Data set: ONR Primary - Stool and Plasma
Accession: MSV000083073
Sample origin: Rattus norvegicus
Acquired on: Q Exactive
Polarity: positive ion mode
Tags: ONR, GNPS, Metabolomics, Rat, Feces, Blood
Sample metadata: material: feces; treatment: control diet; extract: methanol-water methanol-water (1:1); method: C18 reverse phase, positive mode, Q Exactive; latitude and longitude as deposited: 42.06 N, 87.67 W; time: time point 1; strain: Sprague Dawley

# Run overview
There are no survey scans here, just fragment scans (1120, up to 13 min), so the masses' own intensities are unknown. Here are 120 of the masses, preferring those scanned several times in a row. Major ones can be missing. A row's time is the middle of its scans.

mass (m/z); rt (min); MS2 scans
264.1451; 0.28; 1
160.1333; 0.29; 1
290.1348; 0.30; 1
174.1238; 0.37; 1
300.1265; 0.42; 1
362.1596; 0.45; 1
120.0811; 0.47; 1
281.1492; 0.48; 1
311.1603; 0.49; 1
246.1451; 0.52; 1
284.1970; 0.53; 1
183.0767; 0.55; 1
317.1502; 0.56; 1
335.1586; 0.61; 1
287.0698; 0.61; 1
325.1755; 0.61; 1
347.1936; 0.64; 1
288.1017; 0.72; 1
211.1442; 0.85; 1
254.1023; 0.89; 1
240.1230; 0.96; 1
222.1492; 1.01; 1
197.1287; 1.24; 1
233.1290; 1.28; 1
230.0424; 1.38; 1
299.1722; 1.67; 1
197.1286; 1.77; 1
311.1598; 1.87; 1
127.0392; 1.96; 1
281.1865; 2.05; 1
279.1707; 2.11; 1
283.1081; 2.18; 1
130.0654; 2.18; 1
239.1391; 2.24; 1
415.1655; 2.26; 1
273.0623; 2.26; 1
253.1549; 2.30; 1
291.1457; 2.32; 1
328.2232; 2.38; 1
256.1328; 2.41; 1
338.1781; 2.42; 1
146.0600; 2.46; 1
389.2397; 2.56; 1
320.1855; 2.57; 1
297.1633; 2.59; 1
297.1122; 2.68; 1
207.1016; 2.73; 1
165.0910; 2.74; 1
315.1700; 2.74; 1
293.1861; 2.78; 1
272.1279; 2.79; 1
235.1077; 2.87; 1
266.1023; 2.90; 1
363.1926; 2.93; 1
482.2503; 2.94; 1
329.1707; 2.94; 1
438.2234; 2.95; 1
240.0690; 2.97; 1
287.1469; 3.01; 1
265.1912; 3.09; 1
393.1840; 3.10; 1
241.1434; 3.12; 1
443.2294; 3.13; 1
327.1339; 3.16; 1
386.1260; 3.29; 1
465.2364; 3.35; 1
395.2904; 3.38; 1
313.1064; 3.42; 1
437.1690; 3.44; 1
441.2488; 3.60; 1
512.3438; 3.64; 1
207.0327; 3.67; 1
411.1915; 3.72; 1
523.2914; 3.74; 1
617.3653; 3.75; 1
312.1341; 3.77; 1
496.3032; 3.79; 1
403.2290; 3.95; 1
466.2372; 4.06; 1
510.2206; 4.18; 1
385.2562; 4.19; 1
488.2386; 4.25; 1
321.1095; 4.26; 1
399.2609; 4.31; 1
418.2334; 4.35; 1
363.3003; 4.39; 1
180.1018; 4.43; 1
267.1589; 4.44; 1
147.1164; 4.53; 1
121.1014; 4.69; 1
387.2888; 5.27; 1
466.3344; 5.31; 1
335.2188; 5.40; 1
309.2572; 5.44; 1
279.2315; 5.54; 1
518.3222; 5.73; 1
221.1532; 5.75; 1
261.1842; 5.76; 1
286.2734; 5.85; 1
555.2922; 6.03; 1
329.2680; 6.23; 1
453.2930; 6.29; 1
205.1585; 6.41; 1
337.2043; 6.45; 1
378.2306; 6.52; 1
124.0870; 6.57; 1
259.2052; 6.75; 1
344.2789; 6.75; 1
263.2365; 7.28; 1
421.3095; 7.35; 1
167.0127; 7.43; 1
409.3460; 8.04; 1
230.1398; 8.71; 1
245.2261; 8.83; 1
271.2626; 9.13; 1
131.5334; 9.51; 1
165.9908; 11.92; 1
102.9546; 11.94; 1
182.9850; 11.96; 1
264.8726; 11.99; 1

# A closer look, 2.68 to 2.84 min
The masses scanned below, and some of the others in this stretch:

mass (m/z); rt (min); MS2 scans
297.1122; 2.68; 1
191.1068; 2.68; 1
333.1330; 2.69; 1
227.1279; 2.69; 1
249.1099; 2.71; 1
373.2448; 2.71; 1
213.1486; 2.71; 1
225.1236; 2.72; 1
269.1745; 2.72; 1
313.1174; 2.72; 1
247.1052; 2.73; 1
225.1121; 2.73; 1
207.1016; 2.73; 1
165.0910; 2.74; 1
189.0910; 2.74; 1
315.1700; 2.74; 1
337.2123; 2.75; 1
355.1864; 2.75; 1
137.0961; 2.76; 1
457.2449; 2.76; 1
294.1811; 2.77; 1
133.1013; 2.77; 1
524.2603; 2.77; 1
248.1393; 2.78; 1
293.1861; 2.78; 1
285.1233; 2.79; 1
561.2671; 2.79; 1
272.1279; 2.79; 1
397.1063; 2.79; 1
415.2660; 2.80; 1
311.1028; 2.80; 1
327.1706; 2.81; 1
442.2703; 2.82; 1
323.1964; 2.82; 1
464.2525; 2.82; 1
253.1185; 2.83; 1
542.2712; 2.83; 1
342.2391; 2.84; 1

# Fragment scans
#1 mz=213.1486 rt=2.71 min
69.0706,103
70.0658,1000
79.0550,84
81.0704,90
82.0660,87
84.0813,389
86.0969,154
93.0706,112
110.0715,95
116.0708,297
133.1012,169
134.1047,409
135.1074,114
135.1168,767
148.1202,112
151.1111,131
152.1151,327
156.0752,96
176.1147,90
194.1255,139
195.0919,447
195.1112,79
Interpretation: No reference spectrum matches. Formula: undetermined. By mass alone: 135.1168 C10H15+, 93.0706 C7H9+, 81.0704 C6H9+, 79.0550 C6H7+, 69.0706 C5H9+.

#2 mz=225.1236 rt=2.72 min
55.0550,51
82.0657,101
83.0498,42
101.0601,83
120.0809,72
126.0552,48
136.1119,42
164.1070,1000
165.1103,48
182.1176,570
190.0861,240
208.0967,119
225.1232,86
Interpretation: C11H17N2O3+; most likely C11H16N2O3 as [M+H]+. No structure assigned.
Assigned peaks: 55.0550: C4H7+ | 82.0657: C5H8N+ | 83.0498: C5H7O+ | 101.0601: C5H9O2+ | 120.0809: C8H10N+ | 126.0552: C6H8NO2+ | 136.1119: C9H14N+ | 164.1070: C10H14NO+ | 182.1176: C10H16NO2+ | 190.0861: C11H12NO2+ | 208.0967: C11H14NO3+ | 225.1232: C11H17N2O3+ precursor

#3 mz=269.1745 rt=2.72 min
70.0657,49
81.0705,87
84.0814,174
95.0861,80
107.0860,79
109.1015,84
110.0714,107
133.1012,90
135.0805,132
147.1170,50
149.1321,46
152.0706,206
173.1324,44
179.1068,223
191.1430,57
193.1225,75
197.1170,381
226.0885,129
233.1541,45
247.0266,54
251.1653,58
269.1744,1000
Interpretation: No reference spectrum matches. Formula: undetermined. Mass differences fit H2O to 251.1653, 2 H2O to 233.1541. By mass alone: 149.1321 C11H17+, 147.1170 C11H15+, 135.0805 C9H11O+, 133.1012 C10H13+, 110.0714 C5H8N3+, 109.1015 C8H13+, 107.0860 C8H11+, 95.0861 C7H11+, 84.0814 C5H10N+, 81.0705 C6H9+, 70.0657 C4H8N+.

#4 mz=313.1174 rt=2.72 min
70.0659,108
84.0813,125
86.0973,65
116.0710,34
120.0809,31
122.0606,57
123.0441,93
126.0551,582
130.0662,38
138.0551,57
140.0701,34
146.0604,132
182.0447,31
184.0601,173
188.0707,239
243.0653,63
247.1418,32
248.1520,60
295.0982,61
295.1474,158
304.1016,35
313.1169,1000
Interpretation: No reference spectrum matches. Tentative formulas, best first: C17H17N2O4+, score 0.24. By mass alone: 138.0551 C7H8NO2+, 126.0551 C6H8NO2+, 123.0441 C7H7O2+, 122.0606 C7H8NO+, 120.0809 C8H10N+, 116.0710 C5H10NO2+, 86.0973 C5H12N+, 84.0813 C5H10N+, 70.0659 C4H8N+.

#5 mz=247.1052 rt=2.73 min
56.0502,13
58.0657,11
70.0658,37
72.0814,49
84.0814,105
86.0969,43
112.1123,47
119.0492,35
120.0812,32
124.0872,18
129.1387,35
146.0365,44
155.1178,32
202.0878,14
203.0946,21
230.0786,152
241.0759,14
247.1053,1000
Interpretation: Elutes with scan 2, and together they fit one molecule, C11H16N2O3, as [M+H]+ there and [M+Na]+ here. That would make the ion C11H16N2NaO3+.
Assigned peaks: 56.0502: C3H6N+ | 58.0657: C3H8N+ | 70.0658: C4H8N+ | 72.0814: C4H10N+ | 84.0814: C5H10N+ | 86.0969: C5H12N+ | 112.1123: C7H14N+ | 119.0492: C8H7O+ | 120.0812: C8H10N+ | 146.0365: C9H6O2+• | 155.1178: C8H15N2O+ | 230.0786: C11H13NNaO3+ | 247.1053: C11H16N2NaO3+ precursor

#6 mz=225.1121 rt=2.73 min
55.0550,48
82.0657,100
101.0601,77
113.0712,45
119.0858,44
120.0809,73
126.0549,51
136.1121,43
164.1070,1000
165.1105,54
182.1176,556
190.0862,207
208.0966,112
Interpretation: Ion formula C12H17O4+; adduct and structure open. This ion alone may not settle the call. Much of the strong signal is not assigned to this ion.

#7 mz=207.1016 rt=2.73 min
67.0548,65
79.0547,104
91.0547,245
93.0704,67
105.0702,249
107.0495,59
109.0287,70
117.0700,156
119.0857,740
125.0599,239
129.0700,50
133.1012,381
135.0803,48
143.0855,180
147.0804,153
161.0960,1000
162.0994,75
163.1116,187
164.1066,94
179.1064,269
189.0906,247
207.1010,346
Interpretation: Ion formula C12H15O3+; adduct and structure open.
Assigned peaks: 67.0548: C5H7+ | 79.0547: C6H7+ | 91.0547: C7H7+ | 93.0704: C7H9+ | 105.0702: C8H9+ | 107.0495: C7H7O+ | 109.0287: C6H5O2+ | 117.0700: C9H9+ | 119.0857: C9H11+ | 125.0599: C7H9O2+ | 129.0700: C10H9+ | 133.1012: C10H13+ | 135.0803: C9H11O+ | 143.0855: C11H11+ | 147.0804: C10H11O+ | 161.0960: C11H13O+ | 163.1116: C11H15O+ | 179.1064: C11H15O2+ | 189.0906: C12H13O2+ | 207.1010: C12H15O3+ precursor

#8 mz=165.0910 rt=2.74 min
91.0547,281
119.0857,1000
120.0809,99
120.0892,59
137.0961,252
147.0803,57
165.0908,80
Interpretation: Ion formula C10H13O2+; adduct and structure open.
Assigned peaks: 91.0547: C7H7+ | 119.0857: C9H11+ | 137.0961: C9H13O+ | 147.0803: C10H11O+ | 165.0908: C10H13O2+ precursor

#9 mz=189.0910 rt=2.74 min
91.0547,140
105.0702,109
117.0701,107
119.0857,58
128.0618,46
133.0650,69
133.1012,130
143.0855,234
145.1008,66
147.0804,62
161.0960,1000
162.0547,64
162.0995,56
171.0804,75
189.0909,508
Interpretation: Ion formula C12H13O2+; adduct and structure open.
Assigned peaks: 91.0547: C7H7+ | 105.0702: C8H9+ | 117.0701: C9H9+ | 119.0857: C9H11+ | 133.0650: C9H9O+ | 133.1012: C10H13+ | 143.0855: C11H11+ | 145.1008: C11H13+ | 147.0804: C10H11O+ | 161.0960: C11H13O+ | 171.0804: C12H11O+ | 189.0909: C12H13O2+ precursor

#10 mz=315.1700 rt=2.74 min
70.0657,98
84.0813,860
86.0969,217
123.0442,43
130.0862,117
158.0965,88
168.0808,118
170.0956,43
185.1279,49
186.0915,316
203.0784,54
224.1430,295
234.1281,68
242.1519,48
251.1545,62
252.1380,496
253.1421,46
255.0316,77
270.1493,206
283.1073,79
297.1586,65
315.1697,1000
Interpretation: Ion formula C18H23N2O3+; adduct and structure open.
Assigned peaks: 70.0657: C4H8N+ | 84.0813: C5H10N+ | 86.0969: C5H12N+ | 123.0442: C7H7O2+ | 130.0862: C6H12NO2+ | 158.0965: C11H12N+ | 168.0808: C12H10N+ | 185.1279: C9H17N2O2+ | 186.0915: C12H12NO+ | 224.1430: C16H18N+ | 234.1281: C17H16N+ | 251.1545: C17H19N2+ | 252.1380: C17H18NO+ | 270.1493: C17H20NO2+ | 315.1697: C18H23N2O3+ precursor

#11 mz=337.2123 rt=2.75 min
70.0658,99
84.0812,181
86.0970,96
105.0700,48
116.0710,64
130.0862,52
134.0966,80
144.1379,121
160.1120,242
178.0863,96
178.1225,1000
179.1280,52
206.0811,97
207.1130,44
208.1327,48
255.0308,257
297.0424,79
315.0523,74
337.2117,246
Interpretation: C18H29N2O4+; most likely C18H28N2O4 as [M+H]+. No structure assigned.
Assigned peaks: 70.0658: C4H8N+ | 84.0812: C5H10N+ | 86.0970: C5H12N+ | 105.0700: C8H9+ | 116.0710: C5H10NO2+ | 130.0862: C6H12NO2+ | 134.0966: C9H12N+ | 144.1379: C8H18NO+ | 160.1120: C11H14N+ | 178.0863: C10H12NO2+ | 178.1225: C11H16NO+ | 206.0811: C11H12NO3+ | 207.1130: C11H15N2O2+ | 208.1327: C12H18NO2+ | 337.2117: C18H29N2O4+ precursor

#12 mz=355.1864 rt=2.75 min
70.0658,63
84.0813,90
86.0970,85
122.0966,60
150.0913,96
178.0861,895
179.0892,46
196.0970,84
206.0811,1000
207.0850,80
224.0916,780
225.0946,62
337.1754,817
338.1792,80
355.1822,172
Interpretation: Ion formula probably C17H27N2O6+.
Assigned peaks: 70.0658: C4H8N+ | 84.0813: C5H10N+ | 86.0970: C5H12N+ | 122.0966: C8H12N+ | 150.0913: C9H12NO+ | 178.0861: C10H12NO2+ | 196.0970: C10H14NO3+ | 206.0811: C11H12NO3+ | 224.0916: C11H14NO4+ | 337.1754: C17H25N2O5+

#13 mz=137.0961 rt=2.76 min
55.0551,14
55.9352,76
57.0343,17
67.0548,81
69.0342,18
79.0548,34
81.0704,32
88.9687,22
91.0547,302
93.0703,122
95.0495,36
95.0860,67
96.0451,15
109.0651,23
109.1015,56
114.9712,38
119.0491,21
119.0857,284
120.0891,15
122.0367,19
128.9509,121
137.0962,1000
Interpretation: Ion formula C9H13O+; adduct and structure open.
Assigned peaks: 55.0551: C4H7+ | 57.0343: C3H5O+ | 67.0548: C5H7+ | 69.0342: C4H5O+ | 79.0548: C6H7+ | 81.0704: C6H9+ | 91.0547: C7H7+ | 93.0703: C7H9+ | 95.0495: C6H7O+ | 95.0860: C7H11+ | 109.0651: C7H9O+ | 109.1015: C8H13+ | 119.0857: C9H11+ | 137.0962: C9H13O+ precursor

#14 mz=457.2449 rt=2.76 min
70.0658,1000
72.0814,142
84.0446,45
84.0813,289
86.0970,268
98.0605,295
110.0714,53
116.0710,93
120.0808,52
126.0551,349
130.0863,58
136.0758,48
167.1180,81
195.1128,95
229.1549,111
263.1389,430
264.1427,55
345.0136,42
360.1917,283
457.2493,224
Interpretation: C24H33N4O5+; most likely C24H32N4O5 as [M+H]+. No structure assigned.
Assigned peaks: 70.0658: C4H8N+ | 72.0814: C4H10N+ | 84.0446: C4H6NO+ | 84.0813: C5H10N+ | 86.0970: C5H12N+ | 98.0605: C5H8NO+ | 110.0714: C5H8N3+ | 116.0710: C5H10NO2+ | 120.0808: C8H10N+ | 126.0551: C6H8NO2+ | 130.0863: C6H12NO2+ | 136.0758: C8H10NO+ | 167.1180: C9H15N2O+ | 195.1128: C10H15N2O2+ | 229.1549: C11H21N2O3+ | 263.1389: C14H19N2O3+ | 360.1917: C19H26N3O4+ | 457.2493: C24H33N4O5+ precursor
Structure candidates for C24H32N4O5 [M+H]+, most likely first: O=C(O)C(Cc1ccccc1)NC(=O)C1CCCN1C(=O)C1CCCN1C(=O)C1CCCN1 (in silico), p=0.22 | something else, p=0.78

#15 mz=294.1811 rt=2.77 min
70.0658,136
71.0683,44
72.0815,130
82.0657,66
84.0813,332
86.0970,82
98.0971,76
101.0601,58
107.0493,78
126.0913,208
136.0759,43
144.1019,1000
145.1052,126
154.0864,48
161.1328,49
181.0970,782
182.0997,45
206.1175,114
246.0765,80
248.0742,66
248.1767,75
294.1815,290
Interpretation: Ion formula probably C15H24N3O3+.
Assigned peaks: 70.0658: C4H8N+ | 72.0815: C4H10N+ | 82.0657: C5H8N+ | 84.0813: C5H10N+ | 86.0970: C5H12N+ | 98.0971: C6H12N+ | 101.0601: C5H9O2+ | 107.0493: C7H7O+ | 126.0913: C7H12NO+ | 136.0759: C8H10NO+ | 144.1019: C7H14NO2+ | 154.0864: C8H12NO2+ | 161.1328: C12H17+ | 181.0970: C9H13N2O2+ | 206.1175: C12H16NO2+ | 248.1767: C14H22N3O+ | 294.1815: C15H24N3O3+ precursor

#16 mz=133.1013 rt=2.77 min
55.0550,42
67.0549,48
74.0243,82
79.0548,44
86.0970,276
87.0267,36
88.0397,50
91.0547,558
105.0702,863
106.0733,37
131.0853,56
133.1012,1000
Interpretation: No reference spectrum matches. Formula: undetermined. Mass differences fit C2H4 to 105.0702, C3H6 to 91.0547. By mass alone: 131.0853 C10H11+, 105.0702 C8H9+, 91.0547 C7H7+, 79.0548 C6H7+, 67.0549 C5H7+.

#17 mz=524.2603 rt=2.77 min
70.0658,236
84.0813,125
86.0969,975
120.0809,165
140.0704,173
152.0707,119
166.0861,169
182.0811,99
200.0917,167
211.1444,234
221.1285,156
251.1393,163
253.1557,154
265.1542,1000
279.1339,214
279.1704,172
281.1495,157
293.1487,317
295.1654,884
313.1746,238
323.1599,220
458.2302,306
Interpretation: Ion formula probably C25H38N3O9+. This ion alone may not settle the call.
Assigned peaks: 70.0658: C4H8N+ | 84.0813: C5H10N+ | 86.0969: C5H12N+ | 120.0809: C8H10N+ | 140.0704: C7H10NO2+ | 152.0707: C8H10NO2+ | 166.0861: C9H12NO2+ | 182.0811: C9H12NO3+ | 200.0917: C9H14NO4+ | 211.1444: C11H19N2O2+ | 221.1285: C12H17N2O2+ | 251.1393: C13H19N2O3+ | 253.1557: C13H21N2O3+ | 265.1542: C14H21N2O3+ | 279.1339: C14H19N2O4+ | 279.1704: C15H23N2O3+ | 281.1495: C14H21N2O4+ | 293.1487: C15H21N2O4+ | 295.1654: C15H23N2O4+ | 323.1599: C16H23N2O5+ | 458.2302: C24H32N3O6+

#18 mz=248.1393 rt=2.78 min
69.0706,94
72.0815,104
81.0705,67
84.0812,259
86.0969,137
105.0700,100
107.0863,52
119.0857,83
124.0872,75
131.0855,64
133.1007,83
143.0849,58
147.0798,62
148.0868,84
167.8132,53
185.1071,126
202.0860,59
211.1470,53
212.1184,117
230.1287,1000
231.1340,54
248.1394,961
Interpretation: Ion formula probably C13H18N3O2+.
Assigned peaks: 69.0706: C5H9+ | 72.0815: C4H10N+ | 81.0705: C6H9+ | 84.0812: C5H10N+ | 86.0969: C5H12N+ | 105.0700: C8H9+ | 107.0863: C8H11+ | 119.0857: C9H11+ | 124.0872: C6H10N3+ | 131.0855: C10H11+ | 133.1007: C10H13+ | 143.0849: C11H11+ | 147.0798: C10H11O+ | 148.0868: C8H10N3+ | 185.1071: C12H13N2+ | 202.0860: C12H12NO2+ | 212.1184: C13H14N3+ | 230.1287: C13H16N3O+ | 248.1394: C13H18N3O2+ precursor

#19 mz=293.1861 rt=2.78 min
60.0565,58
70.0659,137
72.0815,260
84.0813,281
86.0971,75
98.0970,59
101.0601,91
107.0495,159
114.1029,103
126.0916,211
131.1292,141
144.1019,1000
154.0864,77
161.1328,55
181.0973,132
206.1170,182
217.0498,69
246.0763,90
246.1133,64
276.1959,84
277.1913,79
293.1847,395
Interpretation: Best formula C16H24N2O3 as [M+H]+; not identified further.
Assigned peaks: 70.0659: C4H8N+ | 72.0815: C4H10N+ | 84.0813: C5H10N+ | 86.0971: C5H12N+ | 98.0970: C6H12N+ | 101.0601: C5H9O2+ | 107.0495: C7H7O+ | 126.0916: C7H12NO+ | 144.1019: C7H14NO2+ | 154.0864: C8H12NO2+ | 161.1328: C12H17+ | 181.0973: C9H13N2O2+ | 206.1170: C12H16NO2+ | 293.1847: C16H25N2O3+ precursor

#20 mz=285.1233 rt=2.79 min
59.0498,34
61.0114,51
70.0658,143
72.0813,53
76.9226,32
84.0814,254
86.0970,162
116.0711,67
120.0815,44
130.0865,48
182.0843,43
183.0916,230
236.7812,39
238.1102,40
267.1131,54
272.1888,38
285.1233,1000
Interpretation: Ion formula probably C16H17N2O3+.
Assigned peaks: 59.0498: C3H7O+ | 70.0658: C4H8N+ | 72.0813: C4H10N+ | 84.0814: C5H10N+ | 116.0711: C5H10NO2+ | 120.0815: C8H10N+ | 130.0865: C6H12NO2+ | 182.0843: C12H10N2+• | 183.0916: C12H11N2+ | 238.1102: C15H14N2O+• | 267.1131: C16H15N2O2+ | 285.1233: C16H17N2O3+ precursor

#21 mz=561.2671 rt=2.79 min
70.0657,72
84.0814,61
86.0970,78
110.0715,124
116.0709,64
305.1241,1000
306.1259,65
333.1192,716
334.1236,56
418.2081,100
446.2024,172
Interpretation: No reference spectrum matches. Formula: undetermined. By mass alone: 116.0709 C5H10NO2+, 110.0715 C5H8N3+, 86.0970 C5H12N+, 84.0814 C5H10N+, 70.0657 C4H8N+.

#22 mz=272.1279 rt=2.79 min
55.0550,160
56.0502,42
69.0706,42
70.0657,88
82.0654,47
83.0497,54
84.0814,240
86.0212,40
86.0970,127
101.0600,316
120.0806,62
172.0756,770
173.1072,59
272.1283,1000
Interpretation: Ion formula C16H18NO3+; adduct and structure open.
Assigned peaks: 55.0550: C4H7+ | 56.0502: C3H6N+ | 69.0706: C5H9+ | 70.0657: C4H8N+ | 82.0654: C5H8N+ | 83.0497: C5H7O+ | 84.0814: C5H10N+ | 86.0970: C5H12N+ | 101.0600: C5H9O2+ | 120.0806: C8H10N+ | 172.0756: C11H10NO+ | 272.1283: C16H18NO3+ precursor

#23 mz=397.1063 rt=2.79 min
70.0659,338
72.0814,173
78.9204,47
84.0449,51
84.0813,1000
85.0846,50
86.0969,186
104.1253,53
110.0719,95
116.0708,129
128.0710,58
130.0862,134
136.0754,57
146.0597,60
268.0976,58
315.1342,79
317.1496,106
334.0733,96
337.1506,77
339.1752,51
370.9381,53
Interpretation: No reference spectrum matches. Tentative formulas, best first: C17H21N2O7S+, score 0.58. Top candidate: [M+H]+ of C17H20N2O7S. Under C17H21N2O7S+: peaks explained: 334.0733 C16H16NO5S+, 317.1496 C17H21N2O4+, 315.1342 C17H19N2O4+, 268.0976 C16H14NO3+, 146.0597 C9H8NO+, 136.0754 C8H10NO+, 130.0862 C6H12NO2+, 128.0710 C6H10NO2+, 116.0708 C5H10NO2+, 86.0969 C5H12N+, 84.0813 C5H10N+, 84.0449 C4H6NO+, 72.0814 C4H10N+, 70.0659 C4H8N+. Mass differences fit SO3 to 317.1496.

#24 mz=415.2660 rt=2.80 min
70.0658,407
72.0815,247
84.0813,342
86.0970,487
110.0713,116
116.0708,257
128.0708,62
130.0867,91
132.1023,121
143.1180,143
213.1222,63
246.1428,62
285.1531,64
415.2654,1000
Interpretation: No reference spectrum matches. Tentative formulas, best first: C18H35N6O5+, score 0.15. By mass alone: 143.1180 C7H15N2O+, 132.1023 C6H14NO2+, 130.0867 C6H12NO2+, 128.0708 C6H10NO2+, 116.0708 C5H10NO2+, 110.0713 C5H8N3+, 86.0970 C5H12N+, 84.0813 C5H10N+, 72.0815 C4H10N+, 70.0658 C4H8N+.

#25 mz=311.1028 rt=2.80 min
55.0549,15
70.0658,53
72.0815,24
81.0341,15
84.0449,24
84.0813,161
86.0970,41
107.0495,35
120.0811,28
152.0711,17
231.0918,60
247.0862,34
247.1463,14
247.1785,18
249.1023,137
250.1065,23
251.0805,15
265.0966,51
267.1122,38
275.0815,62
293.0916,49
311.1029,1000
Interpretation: Formula C17H14N2O4 ([M+H]+), rings plus double bonds: 12. No structure assigned.
Assigned peaks: 55.0549: C4H7+ | 70.0658: C4H8N+ | 81.0341: C5H5O+ | 84.0449: C4H6NO+ | 107.0495: C7H7O+ | 120.0811: C8H10N+ | 152.0711: C8H10NO2+ | 231.0918: C16H11N2+ | 247.0862: C16H11N2O+ | 249.1023: C16H13N2O+ | 265.0966: C16H13N2O2+ | 267.1122: C16H15N2O2+ | 275.0815: C17H11N2O2+ | 293.0916: C17H13N2O3+ | 311.1029: C17H15N2O4+ precursor

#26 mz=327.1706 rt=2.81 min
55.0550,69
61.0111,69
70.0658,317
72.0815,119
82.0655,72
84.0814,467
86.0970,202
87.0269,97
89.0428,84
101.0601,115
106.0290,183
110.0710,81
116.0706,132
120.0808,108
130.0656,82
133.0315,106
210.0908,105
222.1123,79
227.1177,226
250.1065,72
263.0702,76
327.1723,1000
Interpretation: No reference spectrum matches. Tentative formulas, best first: C19H23N2O3+, score 0.35. By mass alone: 130.0656 C9H8N+, 120.0808 C8H10N+, 116.0706 C5H10NO2+, 110.0710 C5H8N3+, 101.0601 C5H9O2+, 86.0970 C5H12N+, 84.0814 C5H10N+, 82.0655 C5H8N+, 72.0815 C4H10N+, 70.0658 C4H8N+, 55.0550 C4H7+.

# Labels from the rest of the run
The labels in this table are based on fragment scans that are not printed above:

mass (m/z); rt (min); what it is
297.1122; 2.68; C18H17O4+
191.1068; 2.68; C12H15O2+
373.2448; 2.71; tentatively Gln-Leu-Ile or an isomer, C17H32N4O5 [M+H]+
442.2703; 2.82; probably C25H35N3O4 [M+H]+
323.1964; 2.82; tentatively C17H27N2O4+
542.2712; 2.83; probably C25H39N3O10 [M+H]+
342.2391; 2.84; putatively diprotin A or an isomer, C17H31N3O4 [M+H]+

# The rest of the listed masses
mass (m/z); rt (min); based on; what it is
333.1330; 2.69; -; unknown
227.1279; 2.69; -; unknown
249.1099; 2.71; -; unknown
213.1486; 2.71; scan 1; unknown
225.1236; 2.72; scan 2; probably C11H16N2O3 [M+H]+
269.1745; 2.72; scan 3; unknown
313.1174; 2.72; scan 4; unknown
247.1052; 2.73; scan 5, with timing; probably [M+Na]+ of the molecule that gives 225.1236 (C11H16N2O3)
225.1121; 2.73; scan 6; probably C12H17O4+ (the spectrum may be mixed)
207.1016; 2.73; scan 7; C12H15O3+
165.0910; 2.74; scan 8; C10H13O2+
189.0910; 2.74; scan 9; C12H13O2+
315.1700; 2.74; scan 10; C18H23N2O3+
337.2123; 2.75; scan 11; probably C18H28N2O4 [M+H]+
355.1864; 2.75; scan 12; tentatively C17H27N2O6+
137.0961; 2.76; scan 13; C9H13O+
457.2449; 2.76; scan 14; probably C24H32N4O5 [M+H]+
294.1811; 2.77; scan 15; tentatively C15H24N3O3+
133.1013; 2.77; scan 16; unknown
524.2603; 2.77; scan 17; tentatively C25H38N3O9+
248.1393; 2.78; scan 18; tentatively C13H18N3O2+
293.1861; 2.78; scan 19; probably C16H24N2O3 [M+H]+
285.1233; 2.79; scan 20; tentatively C16H17N2O3+
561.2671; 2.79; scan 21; unknown
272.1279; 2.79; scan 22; C16H18NO3+
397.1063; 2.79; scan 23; unknown
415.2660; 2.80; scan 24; unknown
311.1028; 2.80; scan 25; probably C17H14N2O4 [M+H]+
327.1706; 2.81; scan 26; unknown
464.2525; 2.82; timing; probably [M+Na]+ of the molecule that gives 442.2703 (C25H35N3O4)
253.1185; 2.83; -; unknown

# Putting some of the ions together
- At 2.72 min, 2 masses probably come from one molecule, C11H16N2O3: 225.1236 [M+H]+ and 247.1052 [M+Na]+.
- At 2.82 min, 2 masses probably come from one molecule, C25H35N3O4: 442.2703 [M+H]+ and 464.2525 [M+Na]+.